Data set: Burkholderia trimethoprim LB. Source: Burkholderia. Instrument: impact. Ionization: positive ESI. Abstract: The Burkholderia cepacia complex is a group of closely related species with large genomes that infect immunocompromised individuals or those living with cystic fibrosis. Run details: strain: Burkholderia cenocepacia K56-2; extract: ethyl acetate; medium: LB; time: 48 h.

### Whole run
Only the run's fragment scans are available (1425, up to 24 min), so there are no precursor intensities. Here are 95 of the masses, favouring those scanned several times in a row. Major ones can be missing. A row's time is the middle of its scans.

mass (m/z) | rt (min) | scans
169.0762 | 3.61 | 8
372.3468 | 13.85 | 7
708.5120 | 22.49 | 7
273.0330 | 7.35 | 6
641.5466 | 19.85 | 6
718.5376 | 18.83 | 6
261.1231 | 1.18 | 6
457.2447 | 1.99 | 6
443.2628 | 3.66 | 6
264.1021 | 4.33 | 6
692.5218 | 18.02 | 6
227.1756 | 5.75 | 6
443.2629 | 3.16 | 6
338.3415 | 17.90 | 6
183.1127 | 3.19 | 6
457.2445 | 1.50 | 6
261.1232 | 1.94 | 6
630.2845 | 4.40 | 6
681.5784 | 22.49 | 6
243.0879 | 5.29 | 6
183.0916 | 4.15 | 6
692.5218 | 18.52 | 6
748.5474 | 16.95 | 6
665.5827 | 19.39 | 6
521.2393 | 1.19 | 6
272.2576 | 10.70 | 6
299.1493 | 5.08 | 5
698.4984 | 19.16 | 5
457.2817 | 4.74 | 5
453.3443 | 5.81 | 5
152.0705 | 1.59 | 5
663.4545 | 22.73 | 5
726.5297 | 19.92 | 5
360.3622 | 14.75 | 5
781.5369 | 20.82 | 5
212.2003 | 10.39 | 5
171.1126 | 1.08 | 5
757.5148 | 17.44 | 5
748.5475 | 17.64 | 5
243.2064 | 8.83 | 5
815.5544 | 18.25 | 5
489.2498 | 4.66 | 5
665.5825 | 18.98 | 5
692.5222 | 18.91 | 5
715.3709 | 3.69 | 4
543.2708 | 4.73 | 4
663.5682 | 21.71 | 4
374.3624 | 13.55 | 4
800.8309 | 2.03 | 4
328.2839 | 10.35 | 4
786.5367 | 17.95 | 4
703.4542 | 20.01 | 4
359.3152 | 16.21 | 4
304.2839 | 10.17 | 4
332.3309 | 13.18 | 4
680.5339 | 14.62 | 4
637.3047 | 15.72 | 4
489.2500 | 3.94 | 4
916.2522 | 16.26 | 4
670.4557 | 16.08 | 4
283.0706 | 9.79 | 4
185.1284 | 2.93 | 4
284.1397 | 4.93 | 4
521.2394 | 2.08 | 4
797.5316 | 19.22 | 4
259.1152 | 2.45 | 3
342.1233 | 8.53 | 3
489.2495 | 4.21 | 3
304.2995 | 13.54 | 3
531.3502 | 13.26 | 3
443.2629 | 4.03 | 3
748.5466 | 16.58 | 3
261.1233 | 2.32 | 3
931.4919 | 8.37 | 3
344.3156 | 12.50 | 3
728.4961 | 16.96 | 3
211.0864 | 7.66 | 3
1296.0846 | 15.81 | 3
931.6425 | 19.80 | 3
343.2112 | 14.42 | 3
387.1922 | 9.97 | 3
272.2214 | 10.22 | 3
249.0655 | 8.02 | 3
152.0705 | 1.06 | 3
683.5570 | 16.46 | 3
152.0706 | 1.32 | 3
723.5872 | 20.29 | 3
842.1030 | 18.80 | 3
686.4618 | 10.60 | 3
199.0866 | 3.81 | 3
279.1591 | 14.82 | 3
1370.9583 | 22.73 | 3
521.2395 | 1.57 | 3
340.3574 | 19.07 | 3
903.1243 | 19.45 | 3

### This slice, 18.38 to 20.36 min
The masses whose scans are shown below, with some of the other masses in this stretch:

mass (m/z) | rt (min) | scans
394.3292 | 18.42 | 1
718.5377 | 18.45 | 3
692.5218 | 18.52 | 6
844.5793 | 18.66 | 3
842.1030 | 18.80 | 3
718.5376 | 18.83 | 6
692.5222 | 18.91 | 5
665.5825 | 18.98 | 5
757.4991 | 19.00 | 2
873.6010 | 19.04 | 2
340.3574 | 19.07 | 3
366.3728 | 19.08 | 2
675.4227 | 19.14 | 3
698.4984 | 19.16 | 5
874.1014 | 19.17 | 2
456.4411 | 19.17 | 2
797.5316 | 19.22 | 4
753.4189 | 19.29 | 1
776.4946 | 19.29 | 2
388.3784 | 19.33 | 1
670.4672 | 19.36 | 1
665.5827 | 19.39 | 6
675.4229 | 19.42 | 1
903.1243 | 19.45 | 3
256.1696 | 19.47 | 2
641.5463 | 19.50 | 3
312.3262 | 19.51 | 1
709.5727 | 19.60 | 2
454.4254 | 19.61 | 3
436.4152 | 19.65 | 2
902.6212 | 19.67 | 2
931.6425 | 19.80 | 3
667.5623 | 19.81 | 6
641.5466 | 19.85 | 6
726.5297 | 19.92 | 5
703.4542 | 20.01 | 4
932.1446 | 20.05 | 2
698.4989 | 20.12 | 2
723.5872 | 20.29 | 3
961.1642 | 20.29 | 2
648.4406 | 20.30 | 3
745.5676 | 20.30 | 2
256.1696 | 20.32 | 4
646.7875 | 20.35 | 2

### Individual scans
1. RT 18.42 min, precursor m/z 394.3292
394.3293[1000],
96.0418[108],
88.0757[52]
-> C22H45NNaO3+; most likely C22H45NO3 as [M+Na]+. No structure assigned. This ion alone may not settle the call. Estimated probability 0.89.
Peak formulas, by exact mass: 394.3293 C22H45NNaO3+ (precursor); 96.0418 C3H7NNaO+; 88.0757 C4H10NO+

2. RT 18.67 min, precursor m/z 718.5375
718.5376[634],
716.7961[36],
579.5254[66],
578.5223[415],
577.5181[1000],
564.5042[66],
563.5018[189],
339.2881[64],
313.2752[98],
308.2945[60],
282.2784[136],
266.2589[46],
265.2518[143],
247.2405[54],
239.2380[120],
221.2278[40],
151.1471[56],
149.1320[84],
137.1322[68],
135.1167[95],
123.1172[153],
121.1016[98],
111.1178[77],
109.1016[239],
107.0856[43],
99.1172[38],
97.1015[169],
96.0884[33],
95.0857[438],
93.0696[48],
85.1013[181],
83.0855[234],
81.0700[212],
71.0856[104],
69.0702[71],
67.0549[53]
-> [M+H]+ of PE 34:1, C39H76NO8P (rule-based lipid annotation).
Peak formulas, by exact mass: 718.5376 C39H77NO8P+ (precursor); 577.5181 C37H69O4+; 563.5018 C36H67O4+; 339.2881 C21H39O3+; 313.2752 C19H37O3+; 308.2945 C20H38NO+; 282.2784 C18H36NO+; 265.2518 C18H33O+; 247.2405 C18H31+; 239.2380 C16H31O+; 151.1471 C11H19+; 149.1320 C11H17+; 137.1322 C10H17+; 135.1167 C10H15+; 123.1172 C9H15+; 121.1016 C9H13+; 111.1178 C8H15+; 109.1016 C8H13+; 107.0856 C8H11+; 97.1015 C7H13+; 95.0857 C7H11+; 93.0696 C7H9+; 85.1013 C6H13+; 83.0855 C6H11+; 81.0700 C6H9+; 71.0856 C5H11+; 69.0702 C5H9+; 67.0549 C5H7+

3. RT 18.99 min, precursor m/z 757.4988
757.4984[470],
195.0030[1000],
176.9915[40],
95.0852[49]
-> C39H75NaO10P+; most likely C39H75O10P as [M+Na]+. No structure assigned. Estimated probability 0.99.
Peak formulas, by exact mass: 757.4984 C39H75NaO10P+ (precursor); 195.0030 C3H9NaO6P+; 176.9915 C3H7NaO5P+; 95.0852 C7H11+

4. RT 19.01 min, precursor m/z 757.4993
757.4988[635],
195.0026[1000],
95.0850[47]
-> C39H75NaO10P+; most likely C39H75O10P as [M+Na]+. No structure assigned. Estimated probability 0.90.
Peak formulas, by exact mass: 757.4988 C39H75NaO10P+ (precursor); 195.0026 C3H9NaO6P+; 95.0850 C7H11+

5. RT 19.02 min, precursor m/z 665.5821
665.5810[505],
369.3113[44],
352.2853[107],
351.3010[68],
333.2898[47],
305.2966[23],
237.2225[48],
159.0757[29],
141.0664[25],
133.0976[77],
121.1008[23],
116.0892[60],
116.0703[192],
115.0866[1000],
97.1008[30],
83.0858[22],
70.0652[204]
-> C40H77N2O5+; most likely C40H76N2O5 as [M+H]+. No structure assigned. Estimated probability 0.98.
Peak formulas, by exact mass: 665.5810 C40H77N2O5+ (precursor); 369.3113 C21H41N2O3+; 352.2853 C21H38NO3+; 351.3010 C21H39N2O2+; 333.2898 C21H37N2O+; 237.2225 C16H29O+; 133.0976 C5H13N2O2+; 116.0703 C5H10NO2+; 115.0866 C5H11N2O+; 70.0652 C4H8N+
Chance of each structure for C40H76N2O5 [M+H]+: CCCCCCCCCCCCCC(CC(=O)NC(CCCN)C(=O)O)OC(=O)CCCCCCCCCC1CC1CCCCCC: 0.47; CCCCCCCCCC=CCCCCCCCC(=O)OC(CCCCCCCC)CCCCCCC(=O)NC(CCCN)C(=O)O: 0.12; CCCCCCC=CCCCCCCCC(=O)OC(CCCCCCCCCC)CCCCCCCC(=O)NC(CCCN)C(=O)O: 0.03; not listed: 0.38

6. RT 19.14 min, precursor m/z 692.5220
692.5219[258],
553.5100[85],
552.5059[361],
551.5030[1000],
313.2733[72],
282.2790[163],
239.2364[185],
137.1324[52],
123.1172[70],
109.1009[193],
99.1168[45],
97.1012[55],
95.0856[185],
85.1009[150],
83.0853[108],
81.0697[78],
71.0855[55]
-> PE 32:0, C37H74NO8P, [M+H]+; phosphatidylethanolamine by its class-specific fragments.
Peak formulas, by exact mass: 692.5219 C37H75NO8P+ (precursor); 551.5030 C35H67O4+; 313.2733 C19H37O3+; 282.2790 C18H36NO+; 239.2364 C16H31O+; 137.1324 C10H17+; 123.1172 C9H15+; 109.1009 C8H13+; 99.1168 C7H15+; 97.1012 C7H13+; 95.0856 C7H11+; 85.1009 C6H13+; 83.0853 C6H11+; 81.0697 C6H9+; 71.0855 C5H11+

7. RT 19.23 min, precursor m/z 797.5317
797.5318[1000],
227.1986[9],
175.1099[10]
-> Ion formula probably C42H79NaO10P+.
Peak formulas, by exact mass: 797.5318 C42H79NaO10P+ (precursor); 175.1099 C10H16NaO+

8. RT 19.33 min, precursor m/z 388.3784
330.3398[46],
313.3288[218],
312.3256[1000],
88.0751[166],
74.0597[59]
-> Ion formula C23H50NO3+; adduct and structure open. Estimated probability 0.91.
Peak formulas, by exact mass: 312.3256 C20H42NO+ (loss of C3H8O2); 88.0751 C4H10NO+; 74.0597 C3H8NO+

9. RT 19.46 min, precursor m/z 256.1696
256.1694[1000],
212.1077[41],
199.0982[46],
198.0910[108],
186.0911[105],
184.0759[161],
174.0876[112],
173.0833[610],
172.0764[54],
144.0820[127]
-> Ion formula C17H22NO+; adduct and structure open. Estimated probability 1.00. Likely class: Quinolines and derivatives.
Peak formulas, by exact mass: 256.1694 C17H22NO+ (precursor); 212.1077 C14H14NO+ (loss of C3H8); 198.0910 C13H12NO+ (loss of C4H10); 186.0911 C12H12NO+ (loss of C5H10); 184.0759 C12H10NO+ (loss of C5H12); 173.0833 C11H11NO+•; 172.0764 C11H10NO+ (loss of C6H12)

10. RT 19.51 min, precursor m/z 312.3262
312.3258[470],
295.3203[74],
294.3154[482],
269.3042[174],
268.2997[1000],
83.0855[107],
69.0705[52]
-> C20H42NO+; most likely C20H41NO as [M+H]+. No structure assigned. Estimated probability 0.79.
Peak formulas, by exact mass: 312.3258 C20H42NO+ (precursor); 294.3154 C20H40N+ (loss of H2O); 268.2997 C18H38N+ (loss of C2H4O); 83.0855 C6H11+; 69.0705 C5H9+

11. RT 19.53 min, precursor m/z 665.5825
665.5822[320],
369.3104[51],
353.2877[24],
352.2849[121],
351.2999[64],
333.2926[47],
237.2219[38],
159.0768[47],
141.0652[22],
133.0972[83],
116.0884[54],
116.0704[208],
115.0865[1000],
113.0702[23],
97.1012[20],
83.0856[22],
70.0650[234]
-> C40H77N2O5+; most likely C40H76N2O5 as [M+H]+. No structure assigned. Estimated probability 0.98.
Peak formulas, by exact mass: 665.5822 C40H77N2O5+ (precursor); 369.3104 C21H41N2O3+; 352.2849 C21H38NO3+; 351.2999 C21H39N2O2+; 159.0768 C6H11N2O3+; 133.0972 C5H13N2O2+; 116.0704 C5H10NO2+; 115.0865 C5H11N2O+; 70.0650 C4H8N+
Chance of each structure for C40H76N2O5 [M+H]+: CCCCCCCCCCCCCC(CC(=O)NC(CCCN)C(=O)O)OC(=O)CCCCCCCCCC1CC1CCCCCC: 0.47; CCCCCCCCCC=CCCCCCCCC(=O)OC(CCCCCCCC)CCCCCCC(=O)NC(CCCN)C(=O)O: 0.12; CCCCCCC=CCCCCCCCC(=O)OC(CCCCCCCCCC)CCCCCCCC(=O)NC(CCCN)C(=O)O: 0.03; not listed: 0.38

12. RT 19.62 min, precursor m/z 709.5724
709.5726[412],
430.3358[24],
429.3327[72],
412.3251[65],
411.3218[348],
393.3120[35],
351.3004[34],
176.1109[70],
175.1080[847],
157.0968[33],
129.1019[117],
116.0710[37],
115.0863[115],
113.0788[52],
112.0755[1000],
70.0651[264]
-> Fragments with one fitting formula: 115.0863 C5H11N2O+, 70.0651 C4H8N+. Possible markers: 70.0651 (proline immonium).

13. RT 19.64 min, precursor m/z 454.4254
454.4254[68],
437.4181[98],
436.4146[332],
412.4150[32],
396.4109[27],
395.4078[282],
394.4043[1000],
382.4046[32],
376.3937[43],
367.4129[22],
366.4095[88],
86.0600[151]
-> C28H56NO3+; most likely C28H55NO3 as [M+H]+. No structure assigned. Estimated probability 0.89.
Peak formulas, by exact mass: 454.4254 C28H56NO3+ (precursor); 436.4146 C28H54NO2+ (loss of H2O); 394.4043 C26H52NO+ (loss of C2H4O2); 376.3937 C26H50N+ (loss of C2H6O3); 366.4095 C25H52N+ (loss of C3H4O3); 86.0600 C4H8NO+
Chance of each structure for C28H55NO3 [M+H]+: CCCCCCCCCCCCCCCCCCCCCCCC(=O)C(CO)NC(C)=O (in silico): 0.12; not listed: 0.88

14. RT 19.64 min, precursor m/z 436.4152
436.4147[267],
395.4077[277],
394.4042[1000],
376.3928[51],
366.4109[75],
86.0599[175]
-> Elutes with scan 13, and together they fit one molecule, C28H55NO3, as [M+H]+ there and [M+H-H2O]+ here. That would make the ion C28H54NO2+.
Peak formulas, by exact mass: 436.4147 C28H54NO2+ (precursor); 394.4042 C26H52NO+ (loss of C2H2O); 376.3928 C26H50N+ (loss of C2H4O2); 366.4109 C25H52N+ (loss of C3H2O2); 86.0599 C4H8NO+

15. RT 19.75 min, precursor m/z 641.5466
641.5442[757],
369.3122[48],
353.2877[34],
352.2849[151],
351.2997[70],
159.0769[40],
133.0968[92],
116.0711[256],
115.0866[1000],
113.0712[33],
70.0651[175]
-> C37H73N2O6+; most likely C37H72N2O6 as [M+H]+. No structure assigned. Estimated probability 0.84.
Peak formulas, by exact mass: 641.5442 C37H73N2O6+ (precursor); 369.3122 C21H41N2O3+; 352.2849 C21H38NO3+; 351.2997 C21H39N2O2+; 133.0968 C5H13N2O2+; 116.0711 C5H10NO2+; 115.0866 C5H11N2O+; 70.0651 C4H8N+

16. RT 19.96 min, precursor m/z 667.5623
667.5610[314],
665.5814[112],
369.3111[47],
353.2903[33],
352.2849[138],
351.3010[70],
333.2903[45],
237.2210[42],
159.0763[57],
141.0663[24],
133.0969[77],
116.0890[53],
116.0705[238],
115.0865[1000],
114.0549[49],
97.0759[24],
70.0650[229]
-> C39H75N2O6+; most likely C39H74N2O6 as [M+H]+. No structure assigned. Estimated probability 0.87.
Peak formulas, by exact mass: 667.5610 C39H75N2O6+ (precursor); 369.3111 C21H41N2O3+; 352.2849 C21H38NO3+; 351.3010 C21H39N2O2+; 333.2903 C21H37N2O+; 237.2210 C16H29O+; 159.0763 C6H11N2O3+; 133.0969 C5H13N2O2+; 116.0705 C5H10NO2+; 115.0865 C5H11N2O+; 114.0549 C5H8NO2+; 70.0650 C4H8N+
Chance of each structure for C39H74N2O6 [M+H]+: CCCCCCC=CCCCCCCCC(O)CC(=O)OC(CCCCCCCCCCCCC)CC(=O)NC(CCCN)C(=O)O (in silico): 0.11; not listed: 0.89

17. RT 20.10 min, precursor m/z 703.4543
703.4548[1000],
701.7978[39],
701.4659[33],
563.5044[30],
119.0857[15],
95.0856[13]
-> Ion formula probably C42H64NaO7+. This ion alone may not settle the call.

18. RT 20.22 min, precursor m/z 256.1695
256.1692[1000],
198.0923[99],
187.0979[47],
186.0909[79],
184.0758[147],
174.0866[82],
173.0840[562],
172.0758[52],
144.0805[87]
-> 2-(2-Heptenyl)-3-methyl-4-quinolinol, C17H21NO, [M+H]+, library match (level 2). SMILES CCCCC=CCc1[nH]c2ccccc2c(=O)c1C.
Peak formulas, by exact mass: 256.1692 C17H22NO+ (precursor); 198.0923 C13H12NO+ from *C=CCc1[nH]c2ccccc2c(=O)c1C; 186.0909 C12H12NO+ (loss of C5H10); 184.0758 C12H10NO+ (loss of C5H12); 173.0840 C11H11NO+•; 172.0758 C11H10NO+ from *Cc1[nH]c2ccccc2c(=O)c1C; 144.0805 C10H10N+

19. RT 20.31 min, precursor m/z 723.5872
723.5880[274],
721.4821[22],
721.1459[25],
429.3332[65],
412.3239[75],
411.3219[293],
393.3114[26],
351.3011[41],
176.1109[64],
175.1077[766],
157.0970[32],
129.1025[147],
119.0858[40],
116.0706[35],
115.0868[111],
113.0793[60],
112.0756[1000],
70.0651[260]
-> Ion formula probably C42H79N2O7+. Estimated probability 0.66.
Peak formulas, by exact mass: 723.5880 C42H79N2O7+ (precursor); 429.3332 C23H45N2O5+; 411.3219 C23H43N2O4+; 351.3011 C21H39N2O2+; 175.1077 C7H15N2O3+; 129.1025 C6H13N2O+; 119.0858 C9H11+; 115.0868 C5H11N2O+; 112.0756 C6H10NO+; 70.0651 C4H8N+

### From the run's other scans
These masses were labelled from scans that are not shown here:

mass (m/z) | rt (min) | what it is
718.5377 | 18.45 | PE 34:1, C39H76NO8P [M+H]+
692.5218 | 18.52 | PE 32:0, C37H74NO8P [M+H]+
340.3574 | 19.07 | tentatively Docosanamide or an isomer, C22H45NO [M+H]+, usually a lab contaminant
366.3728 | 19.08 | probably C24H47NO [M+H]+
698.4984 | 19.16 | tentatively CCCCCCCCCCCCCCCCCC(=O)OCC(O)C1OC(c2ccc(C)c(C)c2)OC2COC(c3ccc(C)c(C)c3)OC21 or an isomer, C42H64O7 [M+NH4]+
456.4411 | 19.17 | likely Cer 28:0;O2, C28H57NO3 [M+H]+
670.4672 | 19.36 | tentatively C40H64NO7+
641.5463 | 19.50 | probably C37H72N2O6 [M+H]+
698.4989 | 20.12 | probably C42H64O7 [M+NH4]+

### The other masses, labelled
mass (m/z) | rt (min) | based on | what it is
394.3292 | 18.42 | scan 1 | probably C22H45NO3 [M+Na]+
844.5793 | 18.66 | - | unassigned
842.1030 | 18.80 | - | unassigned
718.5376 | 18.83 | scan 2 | PE 34:1, C39H76NO8P [M+H]+
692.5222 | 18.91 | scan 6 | PE 32:0, C37H74NO8P [M+H]+
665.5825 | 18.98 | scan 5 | probably C40H76N2O5 [M+H]+
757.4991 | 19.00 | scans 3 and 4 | probably C39H75O10P [M+Na]+
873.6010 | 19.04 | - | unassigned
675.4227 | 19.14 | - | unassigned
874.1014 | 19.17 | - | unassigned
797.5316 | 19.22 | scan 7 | tentatively C42H79NaO10P+
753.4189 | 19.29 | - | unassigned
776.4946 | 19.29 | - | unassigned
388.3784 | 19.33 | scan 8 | C23H50NO3+
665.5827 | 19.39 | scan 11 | probably C40H76N2O5 [M+H]+
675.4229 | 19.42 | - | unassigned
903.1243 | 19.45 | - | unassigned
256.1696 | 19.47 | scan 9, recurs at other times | C17H22NO+ (perhaps background, or a peak's tail)
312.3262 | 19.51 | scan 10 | probably C20H41NO [M+H]+
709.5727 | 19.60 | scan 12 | unassigned
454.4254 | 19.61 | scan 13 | probably C28H55NO3 [M+H]+
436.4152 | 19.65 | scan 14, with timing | probably [M+H-H2O]+ of the molecule that gives 454.4254 (C28H55NO3)
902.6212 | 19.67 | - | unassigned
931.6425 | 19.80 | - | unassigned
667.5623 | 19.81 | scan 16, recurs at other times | probably C39H74N2O6 [M+H]+ (perhaps background, or a peak's tail)
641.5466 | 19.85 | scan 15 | probably C37H72N2O6 [M+H]+
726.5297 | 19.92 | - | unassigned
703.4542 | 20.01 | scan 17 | tentatively C42H64NaO7+
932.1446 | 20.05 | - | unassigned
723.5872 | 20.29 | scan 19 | tentatively C42H79N2O7+
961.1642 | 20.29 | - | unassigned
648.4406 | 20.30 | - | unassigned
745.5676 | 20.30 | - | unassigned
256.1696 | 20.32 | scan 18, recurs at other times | putatively 2-(2-Heptenyl)-3-methyl-4-quinolinol, C17H21NO [M+H]+ (perhaps background, or a peak's tail)
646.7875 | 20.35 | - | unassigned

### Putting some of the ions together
- At 19.61 min, 2 masses probably come from one molecule, C28H55NO3: 454.4254 [M+H]+ and 436.4152 [M+H-H2O]+.